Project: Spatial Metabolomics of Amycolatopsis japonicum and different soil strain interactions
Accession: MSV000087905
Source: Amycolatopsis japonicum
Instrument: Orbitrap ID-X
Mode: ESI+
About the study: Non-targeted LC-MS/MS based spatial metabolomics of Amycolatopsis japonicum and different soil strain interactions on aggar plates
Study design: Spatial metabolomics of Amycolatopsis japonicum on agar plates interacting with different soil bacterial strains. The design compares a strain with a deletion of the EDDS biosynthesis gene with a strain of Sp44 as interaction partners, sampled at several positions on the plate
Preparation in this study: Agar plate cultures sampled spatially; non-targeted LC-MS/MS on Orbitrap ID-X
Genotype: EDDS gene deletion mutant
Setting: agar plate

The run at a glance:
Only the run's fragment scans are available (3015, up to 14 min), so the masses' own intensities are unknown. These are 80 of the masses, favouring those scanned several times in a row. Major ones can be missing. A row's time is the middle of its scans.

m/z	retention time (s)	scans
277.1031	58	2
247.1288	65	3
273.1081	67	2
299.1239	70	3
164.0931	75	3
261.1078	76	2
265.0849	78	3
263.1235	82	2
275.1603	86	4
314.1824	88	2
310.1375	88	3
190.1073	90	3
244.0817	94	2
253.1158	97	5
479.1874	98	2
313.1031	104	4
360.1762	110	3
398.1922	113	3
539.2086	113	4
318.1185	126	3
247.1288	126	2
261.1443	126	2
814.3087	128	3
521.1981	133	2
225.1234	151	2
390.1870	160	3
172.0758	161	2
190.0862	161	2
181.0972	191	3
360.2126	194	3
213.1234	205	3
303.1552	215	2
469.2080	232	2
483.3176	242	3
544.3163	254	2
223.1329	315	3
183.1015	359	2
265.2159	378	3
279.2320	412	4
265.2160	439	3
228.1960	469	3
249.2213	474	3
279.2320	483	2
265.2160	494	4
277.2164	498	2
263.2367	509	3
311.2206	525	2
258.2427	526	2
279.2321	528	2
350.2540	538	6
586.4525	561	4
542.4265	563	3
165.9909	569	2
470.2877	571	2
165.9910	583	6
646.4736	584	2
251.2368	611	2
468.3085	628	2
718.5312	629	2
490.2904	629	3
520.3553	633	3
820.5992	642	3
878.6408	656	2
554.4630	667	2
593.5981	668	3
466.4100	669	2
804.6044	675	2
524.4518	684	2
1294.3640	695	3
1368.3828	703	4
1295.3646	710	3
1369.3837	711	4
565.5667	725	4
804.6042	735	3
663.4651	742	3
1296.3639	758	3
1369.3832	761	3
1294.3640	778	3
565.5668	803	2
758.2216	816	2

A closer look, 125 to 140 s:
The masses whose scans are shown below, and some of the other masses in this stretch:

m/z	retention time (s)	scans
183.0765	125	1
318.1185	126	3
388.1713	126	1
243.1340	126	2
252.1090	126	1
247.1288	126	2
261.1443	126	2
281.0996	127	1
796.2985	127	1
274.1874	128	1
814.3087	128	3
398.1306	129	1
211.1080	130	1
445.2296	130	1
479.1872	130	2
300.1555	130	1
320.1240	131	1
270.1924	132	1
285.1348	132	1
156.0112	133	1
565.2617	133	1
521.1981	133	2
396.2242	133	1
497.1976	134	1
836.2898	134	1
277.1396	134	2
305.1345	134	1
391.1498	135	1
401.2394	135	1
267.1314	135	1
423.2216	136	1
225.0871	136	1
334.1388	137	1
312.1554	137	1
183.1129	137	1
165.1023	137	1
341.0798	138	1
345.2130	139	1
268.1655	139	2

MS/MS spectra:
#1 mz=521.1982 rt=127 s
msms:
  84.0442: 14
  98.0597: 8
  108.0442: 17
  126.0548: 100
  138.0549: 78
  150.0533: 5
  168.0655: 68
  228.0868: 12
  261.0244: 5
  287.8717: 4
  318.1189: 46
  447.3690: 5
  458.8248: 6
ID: (DAG)(NAM)-None, CC(=O)NC1C(OC2C(CO)OC(O)C(NC(C)=O)C2OC(C)C(=O)O)OC(COC(C)=O)C(O)C1O or a close isomer (C21H34N2O14, [M+H-H2O]+). Confidence 0.95.
Structure candidates for C21H34N2O14 [M+H-H2O]+, most likely first:
- (DAG)(NAM)-None, CC(=O)NC1C(OC2C(CO)OC(O)C(NC(C)=O)C2OC(C)C(=O)O)OC(COC(C)=O)C(O)C1O 24%
- (NAG)(DAM)-None, CC(=O)NC1C(OC2C(COC(C)=O)OC(O)C(NC(C)=O)C2OC(C)C(=O)O)OC(CO)C(O)C1O 7%
- CC(=O)NC1C(O)OC(CO)C(OC2OC(COC(C)=O)C(O)C(OC(C)C(=O)O)C2NC(C)=O)C1O (in silico) 4%
- not listed 65%
Annotated peaks:
- 84.0442: C4H6NO+
- 98.0597: C5H8NO+
- 108.0442: C6H6NO+
- 126.0548: C6H8NO2+
- 138.0549: C7H8NO2+
- 168.0655: C8H10NO3+
- 228.0868: C10H14NO5+
- 261.0244: C9H9O9+
- 318.1189: C13H20NO8+

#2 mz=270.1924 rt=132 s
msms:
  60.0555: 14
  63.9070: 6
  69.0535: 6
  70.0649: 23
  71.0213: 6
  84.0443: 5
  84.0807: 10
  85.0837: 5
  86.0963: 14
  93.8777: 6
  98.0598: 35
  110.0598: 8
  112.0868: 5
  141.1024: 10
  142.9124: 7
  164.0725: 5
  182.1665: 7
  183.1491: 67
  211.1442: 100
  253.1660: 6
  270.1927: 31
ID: Ion C12H24N5O2+, likely [M+H]+ of C12H23N5O2; structure open. Confidence 0.96.
Structure candidates for C12H23N5O2 [M+H]+, most likely first:
- cyclo(L-Leu-Arg), CC(C)CC1NC(=O)C(CCCNC(=N)N)NC1=O 44%
- CCC(C)C1NC(=O)C(CCCNC(=N)N)NC1=O (in silico) 7%
- not listed 49%
Annotated peaks:
- 70.0649: C4H8N+
- 84.0443: C4H6NO+
- 84.0807: C5H10N+
- 86.0963: C5H12N+
- 98.0598: C5H8NO+
- 110.0598: C6H8NO+
- 112.0868: C5H10N3+
- 141.1024: C7H13N2O+
- 183.1491: C10H19N2O+ (loss of C2H5N3O)
- 211.1442: C11H19N2O2+ (loss of CH5N3)
- 253.1660: C12H21N4O2+ (loss of NH3)
- 270.1927: C12H24N5O2+ precursor

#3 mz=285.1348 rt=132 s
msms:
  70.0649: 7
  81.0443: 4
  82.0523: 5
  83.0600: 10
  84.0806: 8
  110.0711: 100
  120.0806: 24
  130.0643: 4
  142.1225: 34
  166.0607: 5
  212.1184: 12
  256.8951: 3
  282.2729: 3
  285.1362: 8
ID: [M+H]+ of C15H16N4O2; a weak lead is CYCLO(-HIS-PHE), O=C1NC(Cc2cnc[nH]2)C(=O)NC1Cc1ccccc1 or something close to it. Confidence 0.67.
Annotated peaks:
- 70.0649: C4H8N+
- 81.0443: C4H5N2+
- 83.0600: C4H7N2+
- 84.0806: C5H10N+
- 110.0711: C5H8N3+
- 120.0806: C8H10N+
- 166.0607: C7H8N3O2+
- 212.1184: C13H14N3+ (loss of C2H3NO2)
- 285.1362: C15H17N4O2+ precursor

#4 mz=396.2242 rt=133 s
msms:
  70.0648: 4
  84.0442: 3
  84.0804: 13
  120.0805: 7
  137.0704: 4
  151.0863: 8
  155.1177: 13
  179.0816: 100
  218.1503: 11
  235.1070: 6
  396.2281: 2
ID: Ion C18H30N5O5+, likely [M+H]+ of C18H29N5O5; structure open. Confidence 0.84.
Annotated peaks:
- 70.0648: C4H8N+
- 84.0804: C5H10N+
- 120.0805: C8H10N+
- 137.0704: C7H9N2O+
- 151.0863: C8H11N2O+
- 155.1177: C8H15N2O+
- 179.0816: C9H11N2O2+
- 218.1503: C9H20N3O3+
- 235.1070: C12H15N2O3+
- 396.2281: C18H30N5O5+ precursor

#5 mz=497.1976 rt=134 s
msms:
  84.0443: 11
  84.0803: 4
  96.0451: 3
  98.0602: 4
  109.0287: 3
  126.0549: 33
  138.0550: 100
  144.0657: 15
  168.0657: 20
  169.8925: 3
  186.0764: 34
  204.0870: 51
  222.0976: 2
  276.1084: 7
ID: C19H32N2O13, seen as [M+H]+. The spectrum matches (NAG)(NAM)-None, C1(O)C(CO)OC(OC2C(CO)OC(O)C(NC(C)=O)C2OC(C)C(=O)O)C(NC(C)=O)C1O (MSI level 2).
Annotated peaks:
- 84.0443: C4H6NO+
- 98.0602: C5H8NO+
- 126.0549: C6H8NO2+
- 138.0550: C7H8NO2+
- 144.0657: C6H10NO3+
- 168.0657: C8H10NO3+
- 186.0764: C8H12NO4+
- 204.0870: C8H14NO5+ HexNAc oxonium

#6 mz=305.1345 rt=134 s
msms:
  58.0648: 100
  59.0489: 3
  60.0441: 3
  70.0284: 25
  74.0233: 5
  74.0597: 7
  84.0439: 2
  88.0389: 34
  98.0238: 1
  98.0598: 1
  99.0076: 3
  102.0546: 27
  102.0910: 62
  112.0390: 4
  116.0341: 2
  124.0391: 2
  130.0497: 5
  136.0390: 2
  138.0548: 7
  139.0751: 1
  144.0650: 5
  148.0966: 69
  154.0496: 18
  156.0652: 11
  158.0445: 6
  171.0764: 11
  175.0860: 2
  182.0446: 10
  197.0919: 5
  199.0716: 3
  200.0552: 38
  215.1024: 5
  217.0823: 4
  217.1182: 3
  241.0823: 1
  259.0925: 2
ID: Ion C12H21N2O7+, likely [M+H]+ of C12H20N2O7; structure open. Confidence 0.93.
Annotated peaks:
- 58.0648: C3H8N+
- 70.0284: C3H4NO+
- 74.0233: C2H4NO2+
- 74.0597: C3H8NO+
- 88.0389: C3H6NO2+
- 102.0546: C4H8NO2+
- 102.0910: C5H12NO+
- 112.0390: C5H6NO2+
- 130.0497: C5H8NO3+
- 138.0548: C7H8NO2+
- 144.0650: C6H10NO3+
- 148.0966: C6H14NO3+
- 154.0496: C7H8NO3+
- 156.0652: C7H10NO3+
- 158.0445: C6H8NO4+
- 171.0764: C7H11N2O3+
- 197.0919: C9H13N2O3+
- 200.0552: C8H10NO5+
- 215.1024: C9H15N2O4+ (loss of C3H6O3)

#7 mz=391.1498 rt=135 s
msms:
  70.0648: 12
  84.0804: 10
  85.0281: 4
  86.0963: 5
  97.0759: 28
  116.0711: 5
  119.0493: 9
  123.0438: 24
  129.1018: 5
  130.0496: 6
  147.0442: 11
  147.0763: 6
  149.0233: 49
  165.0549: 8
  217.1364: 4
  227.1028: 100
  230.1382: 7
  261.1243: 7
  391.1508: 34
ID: Ranked ion formulas (unconfirmed): C19H23N2O7+, score 0.82. The first would be C19H22N2O7 as [M+H]+. If C19H23N2O7+: fragments: 227.1028 C10H15N2O4+, 165.0549 C9H9O3+, 149.0233 C8H5O3+, 147.0763 C5H11N2O3+, 147.0442 C9H7O2+, 130.0496 C5H8NO3+, 129.1018 C6H13N2O+, 123.0438 C7H7O2+, 119.0493 C8H7O+, 116.0711 C5H10NO2+, 97.0759 C5H9N2+, 86.0963 C5H12N+, 84.0804 C5H10N+, 70.0648 C4H8N+.

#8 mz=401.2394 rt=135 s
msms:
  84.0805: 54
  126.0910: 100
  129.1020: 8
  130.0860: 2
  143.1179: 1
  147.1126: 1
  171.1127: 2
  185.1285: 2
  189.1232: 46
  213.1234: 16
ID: Ion C18H33N4O6+, likely [M+H]+ of C18H32N4O6; structure open. Confidence 1.00.
Structure candidates for C18H32N4O6 [M+H]+, most likely first:
- CC(=O)NCCCCC(NC(=O)C(CCCCNC(C)=O)NC(C)=O)C(=O)O 43%
- not listed 57%
Annotated peaks:
- 84.0805: C5H10N+
- 126.0910: C7H12NO+
- 129.1020: C6H13N2O+
- 189.1232: C8H17N2O3+
- 213.1234: C10H17N2O3+

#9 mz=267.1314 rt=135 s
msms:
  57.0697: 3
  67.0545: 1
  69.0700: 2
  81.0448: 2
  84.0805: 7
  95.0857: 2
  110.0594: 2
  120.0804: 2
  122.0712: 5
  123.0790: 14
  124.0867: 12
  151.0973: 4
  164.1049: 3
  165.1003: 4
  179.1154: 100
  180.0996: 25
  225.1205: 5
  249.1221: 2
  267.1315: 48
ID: Ion C11H20N2NaO4+, likely [M+Na]+ of C11H20N2O4; structure open. Confidence 0.99. Class: Carboxylic acids and derivatives.
Structure candidates for C11H20N2O4 [M+Na]+, most likely first:
- CC(=O)NCCCCCC(NC(C)=O)C(=O)O (in silico) 8%
- CC(=O)NC(CCCCN(C)C(C)=O)C(=O)O (in silico) 7%
- not listed 85%
Annotated peaks:
- 84.0805: C5H10N+
- 165.1003: C7H14N2NaO+
- 179.1154: C8H16N2NaO+ (loss of C3H4O3)
- 180.0996: C8H15NNaO2+ (loss of C3H5NO2)
- 225.1205: C9H18N2NaO3+ (loss of C2H2O)
- 267.1315: C11H20N2NaO4+ precursor

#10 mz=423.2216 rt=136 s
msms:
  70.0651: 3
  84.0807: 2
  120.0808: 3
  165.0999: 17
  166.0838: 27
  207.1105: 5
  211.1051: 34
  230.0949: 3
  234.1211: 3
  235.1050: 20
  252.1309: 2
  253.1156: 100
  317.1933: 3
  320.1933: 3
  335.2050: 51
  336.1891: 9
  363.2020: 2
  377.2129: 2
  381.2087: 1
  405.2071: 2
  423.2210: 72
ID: Comes out with scan 8, and together they fit one molecule, C18H32N4O6, as [M+H]+ there and [M+Na]+ here. So this ion is probably C18H32N4NaO6+.
Structure candidates for C18H32N4O6 [M+Na]+, most likely first:
- CC(=O)NCCCCC(NC(=O)C(CCCCNC(C)=O)NC(C)=O)C(=O)O 45%
- not listed 55%
Annotated peaks:
- 165.0999: C7H14N2NaO+
- 166.0838: C7H13NNaO2+
- 207.1105: C9H16N2NaO2+
- 211.1051: C8H16N2NaO3+
- 235.1050: C10H16N2NaO3+
- 253.1156: C10H18N2NaO4+
- 335.2050: C15H28N4NaO3+ (loss of C3H4O3)
- 336.1891: C15H27N3NaO4+ (loss of C3H5NO2)
- 423.2210: C18H32N4NaO6+ precursor

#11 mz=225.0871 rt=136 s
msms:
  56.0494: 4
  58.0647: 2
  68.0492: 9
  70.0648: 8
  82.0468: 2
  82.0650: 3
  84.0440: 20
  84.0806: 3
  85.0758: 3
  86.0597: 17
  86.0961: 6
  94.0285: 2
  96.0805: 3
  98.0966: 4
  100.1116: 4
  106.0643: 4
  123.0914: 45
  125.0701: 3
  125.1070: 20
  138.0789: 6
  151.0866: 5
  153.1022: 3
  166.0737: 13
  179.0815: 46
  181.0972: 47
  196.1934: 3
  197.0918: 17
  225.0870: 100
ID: Composition C10H13N2O4+; not identified further. Confidence 0.99.
Annotated peaks:
- 56.0494: C3H6N+
- 58.0647: C3H8N+
- 68.0492: C4H6N+
- 70.0648: C4H8N+
- 82.0650: C5H8N+
- 84.0440: C4H6NO+
- 84.0806: C5H10N+
- 85.0758: C4H9N2+
- 86.0597: C4H8NO+
- 94.0285: C5H4NO+
- 96.0805: C6H10N+
- 106.0643: C7H8N+
- 123.0914: C7H11N2+
- 125.0701: C6H9N2O+
- 125.1070: C7H13N2+ (loss of C3O4)
- 138.0789: C7H10N2O+•
- 151.0866: C8H11N2O+ (loss of C2H2O3)
- 153.1022: C8H13N2O+ (loss of C2O3)
- 166.0737: C8H10N2O2+•
- 179.0815: C9H11N2O2+ (loss of CH2O2)
- 181.0972: C9H13N2O2+ (loss of CO2)
- 197.0918: C9H13N2O3+ (loss of CO)
- 225.0870: C10H13N2O4+ precursor

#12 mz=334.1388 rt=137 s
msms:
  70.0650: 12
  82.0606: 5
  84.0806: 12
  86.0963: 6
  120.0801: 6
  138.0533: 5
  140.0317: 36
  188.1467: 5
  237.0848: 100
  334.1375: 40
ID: Ion C14H21N3NaO5+, likely [M+Na]+ of C14H21N3O5; structure open. Confidence 0.99.
Structure candidates for C14H21N3O5 [M+Na]+, most likely first:
- CC(=O)NCC(=O)N1CCCC1C(=O)N1CCCC1C(=O)O (in silico) 15%
- CC(NC=O)C(=O)N1CCCC1C(=O)N1CCCC1C(=O)O (in silico) 4%
- not listed 81%
Annotated peaks:
- 70.0650: C4H8N+
- 84.0806: C5H10N+
- 86.0963: C5H12N+
- 120.0801: C8H10N+
- 140.0317: C4H7NNaO3+
- 237.0848: C9H14N2NaO4+ (loss of C5H7NO)
- 334.1375: C14H21N3NaO5+ precursor

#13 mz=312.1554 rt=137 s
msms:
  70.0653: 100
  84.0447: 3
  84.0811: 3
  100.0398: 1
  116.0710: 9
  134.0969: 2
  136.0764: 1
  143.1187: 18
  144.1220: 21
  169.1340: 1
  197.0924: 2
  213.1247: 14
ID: Ion C14H22N3O5+, likely [M+H]+ of C14H21N3O5; structure open. Confidence 0.99.
Structure candidates for C14H21N3O5 [M+H]+, most likely first:
- CC(=O)NCC(=O)N1CCCC1C(=O)N1CCCC1C(=O)O (in silico) 20%
- not listed 80%
Annotated peaks:
- 70.0653: C4H8N+
- 116.0710: C5H10NO2+
- 213.1247: C13H15N3+•

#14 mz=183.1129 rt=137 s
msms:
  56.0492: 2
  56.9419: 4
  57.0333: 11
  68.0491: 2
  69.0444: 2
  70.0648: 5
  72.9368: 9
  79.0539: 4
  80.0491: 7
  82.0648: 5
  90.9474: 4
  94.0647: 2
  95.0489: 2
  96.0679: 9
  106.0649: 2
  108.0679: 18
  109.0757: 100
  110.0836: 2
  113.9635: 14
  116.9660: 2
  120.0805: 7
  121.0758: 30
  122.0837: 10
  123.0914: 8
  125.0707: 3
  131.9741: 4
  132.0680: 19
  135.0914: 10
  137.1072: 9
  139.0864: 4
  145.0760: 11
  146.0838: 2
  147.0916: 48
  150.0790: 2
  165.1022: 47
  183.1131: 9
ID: Ion C9H15N2O2+, likely [M+H]+ of C9H14N2O2; structure open. Confidence 0.75.
Annotated peaks:
- 57.0333: C3H5O+
- 70.0648: C4H8N+
- 80.0491: C5H6N+
- 82.0648: C5H8N+
- 108.0679: C6H8N2+•
- 109.0757: C6H9N2+ (loss of C3H6O2)
- 120.0805: C8H10N+ (loss of CH5NO2)
- 121.0758: C7H9N2+ (loss of C2H6O2)
- 122.0837: C7H10N2+•
- 123.0914: C7H11N2+ (loss of C2H4O2)
- 132.0680: C8H8N2+•
- 135.0914: C8H11N2+ (loss of CH4O2)
- 137.1072: C8H13N2+ (loss of CH2O2)
- 147.0916: C9H11N2+ (loss of 2 H2O)
- 165.1022: C9H13N2O+ (loss of H2O)
- 183.1131: C9H15N2O2+ precursor

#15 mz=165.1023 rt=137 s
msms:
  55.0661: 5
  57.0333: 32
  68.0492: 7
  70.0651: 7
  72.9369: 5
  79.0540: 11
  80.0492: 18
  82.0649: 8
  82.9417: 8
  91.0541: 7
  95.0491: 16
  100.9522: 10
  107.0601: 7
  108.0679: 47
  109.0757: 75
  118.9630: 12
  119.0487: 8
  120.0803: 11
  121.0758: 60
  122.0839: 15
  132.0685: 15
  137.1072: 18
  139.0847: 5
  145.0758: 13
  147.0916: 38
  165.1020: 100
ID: Comes out with scan 14, and the two masses fit one molecule, C9H14N2O2, as [M+H]+ there and [M+H-H2O]+ here. That would make the ion C9H13N2O+.
Annotated peaks:
- 57.0333: C3H5O+
- 68.0492: C4H6N+ (loss of C5H7NO)
- 70.0651: C4H8N+ (loss of C5H5NO)
- 79.0540: C6H7+ (loss of C3H6N2O)
- 80.0492: C5H6N+ (loss of C4H7NO)
- 82.0649: C5H8N+ (loss of C4H5NO)
- 91.0541: C7H7+ (loss of C2H6N2O)
- 95.0491: C6H7O+ (loss of C3H6N2)
- 107.0601: C6H7N2+ (loss of C3H6O)
- 108.0679: C6H8N2+•
- 109.0757: C6H9N2+ (loss of C3H4O)
- 119.0487: C8H7O+ (loss of CH6N2)
- 120.0803: C8H10N+ (loss of CH3NO)
- 121.0758: C7H9N2+ (loss of C2H4O)
- 122.0839: C7H10N2+•
- 132.0685: C8H8N2+•
- 137.1072: C8H13N2+ (loss of CO)
- 147.0916: C9H11N2+ (loss of H2O)
- 165.1020: C9H13N2O+ precursor

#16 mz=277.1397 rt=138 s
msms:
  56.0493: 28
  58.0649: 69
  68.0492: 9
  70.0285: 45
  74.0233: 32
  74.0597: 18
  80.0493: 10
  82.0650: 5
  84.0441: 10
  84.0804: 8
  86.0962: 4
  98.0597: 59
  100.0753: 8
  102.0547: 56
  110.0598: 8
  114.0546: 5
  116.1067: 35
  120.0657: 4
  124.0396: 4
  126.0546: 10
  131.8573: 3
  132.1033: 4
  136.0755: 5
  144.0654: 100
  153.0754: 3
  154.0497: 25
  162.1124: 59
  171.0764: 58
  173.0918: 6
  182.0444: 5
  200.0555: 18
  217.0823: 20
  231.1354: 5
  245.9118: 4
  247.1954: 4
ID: Ion C11H21N2O6+, likely [M+H]+ of C11H20N2O6; structure open. Confidence 0.98.
Annotated peaks:
- 56.0493: C3H6N+
- 58.0649: C3H8N+
- 68.0492: C4H6N+
- 70.0285: C3H4NO+
- 74.0233: C2H4NO2+
- 74.0597: C3H8NO+
- 80.0493: C5H6N+
- 82.0650: C5H8N+
- 84.0441: C4H6NO+
- 84.0804: C5H10N+
- 86.0962: C5H12N+
- 98.0597: C5H8NO+
- 100.0753: C5H10NO+
- 102.0547: C4H8NO2+
- 110.0598: C6H8NO+
- 114.0546: C5H8NO2+
- 116.1067: C6H14NO+
- 120.0657: C4H10NO3+
- 126.0546: C6H8NO2+
- 136.0755: C8H10NO+
- 144.0654: C6H10NO3+
- 162.1124: C7H16NO3+
- 171.0764: C7H11N2O3+
- 173.0918: C7H13N2O3+
- 182.0444: C8H8NO4+
- 200.0555: C8H10NO5+
- 217.0823: C8H13N2O5+ (loss of C3H8O)

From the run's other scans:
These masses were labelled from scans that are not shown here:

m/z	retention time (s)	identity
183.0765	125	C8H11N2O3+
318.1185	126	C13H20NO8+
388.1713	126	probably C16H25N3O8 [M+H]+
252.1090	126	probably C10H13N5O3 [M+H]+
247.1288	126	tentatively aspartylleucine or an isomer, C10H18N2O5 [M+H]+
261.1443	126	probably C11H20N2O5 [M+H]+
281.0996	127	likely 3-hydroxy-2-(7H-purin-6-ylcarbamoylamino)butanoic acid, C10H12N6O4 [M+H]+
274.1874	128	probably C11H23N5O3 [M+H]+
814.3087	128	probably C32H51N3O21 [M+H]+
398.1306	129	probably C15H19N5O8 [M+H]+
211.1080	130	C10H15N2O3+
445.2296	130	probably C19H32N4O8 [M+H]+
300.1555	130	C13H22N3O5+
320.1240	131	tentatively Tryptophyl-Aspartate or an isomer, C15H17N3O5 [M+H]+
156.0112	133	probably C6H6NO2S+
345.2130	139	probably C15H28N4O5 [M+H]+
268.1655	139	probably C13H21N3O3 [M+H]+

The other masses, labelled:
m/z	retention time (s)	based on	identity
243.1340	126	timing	probably [M+H-H2O]+ of the molecule that gives 261.1443 (C11H20N2O5)
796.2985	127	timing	probably [M+H-H2O]+ of the molecule that gives 814.3087 (C32H51N3O21)
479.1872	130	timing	probably [M+H-H2O]+ of the molecule that gives 497.1976 (putatively (NAG)(NAM)-None)
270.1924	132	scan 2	probably C12H23N5O2 [M+H]+
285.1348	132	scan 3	tentatively CYCLO(-HIS-PHE) or an isomer, C15H16N4O2 [M+H]+
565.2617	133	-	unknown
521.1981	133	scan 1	(DAG)(NAM)-None or an isomer, C21H34N2O14 [M+H-H2O]+
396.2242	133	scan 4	probably C18H29N5O5 [M+H]+
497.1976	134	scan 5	putatively (NAG)(NAM)-None, C19H32N2O13 [M+H]+
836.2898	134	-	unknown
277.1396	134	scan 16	probably C11H20N2O6 [M+H]+
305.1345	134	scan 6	probably C12H20N2O7 [M+H]+
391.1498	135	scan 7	unknown
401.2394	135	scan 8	probably C18H32N4O6 [M+H]+
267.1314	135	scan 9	probably C11H20N2O4 [M+Na]+
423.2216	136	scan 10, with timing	probably [M+Na]+ of the molecule that gives 401.2394 (C18H32N4O6)
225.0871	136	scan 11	C10H13N2O4+
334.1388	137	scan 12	probably C14H21N3O5 [M+Na]+
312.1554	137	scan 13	probably C14H21N3O5 [M+H]+
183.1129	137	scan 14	probably C9H14N2O2 [M+H]+
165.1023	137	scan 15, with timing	probably [M+H-H2O]+ of the molecule that gives 183.1129 (C9H14N2O2)
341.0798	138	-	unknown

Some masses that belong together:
- At 126 s, 2 masses probably come from one molecule, C11H20N2O5: 261.1443 [M+H]+ and 243.1340 [M+H-H2O]+.
- At 128 s, 2 masses probably come from one molecule, C32H51N3O21: 814.3087 [M+H]+ and 796.2985 [M+H-H2O]+.
- At 134 s, 2 masses probably come from one molecule, putatively (NAG)(NAM)-None (C19H32N2O13): 497.1976 [M+H]+ and 479.1872 [M+H-H2O]+.
- At 135 s, 2 masses probably come from one molecule, C18H32N4O6: 401.2394 [M+H]+ and 423.2216 [M+Na]+.
- At 137 s, 2 masses probably come from one molecule, C9H14N2O2: 183.1129 [M+H]+ and 165.1023 [M+H-H2O]+.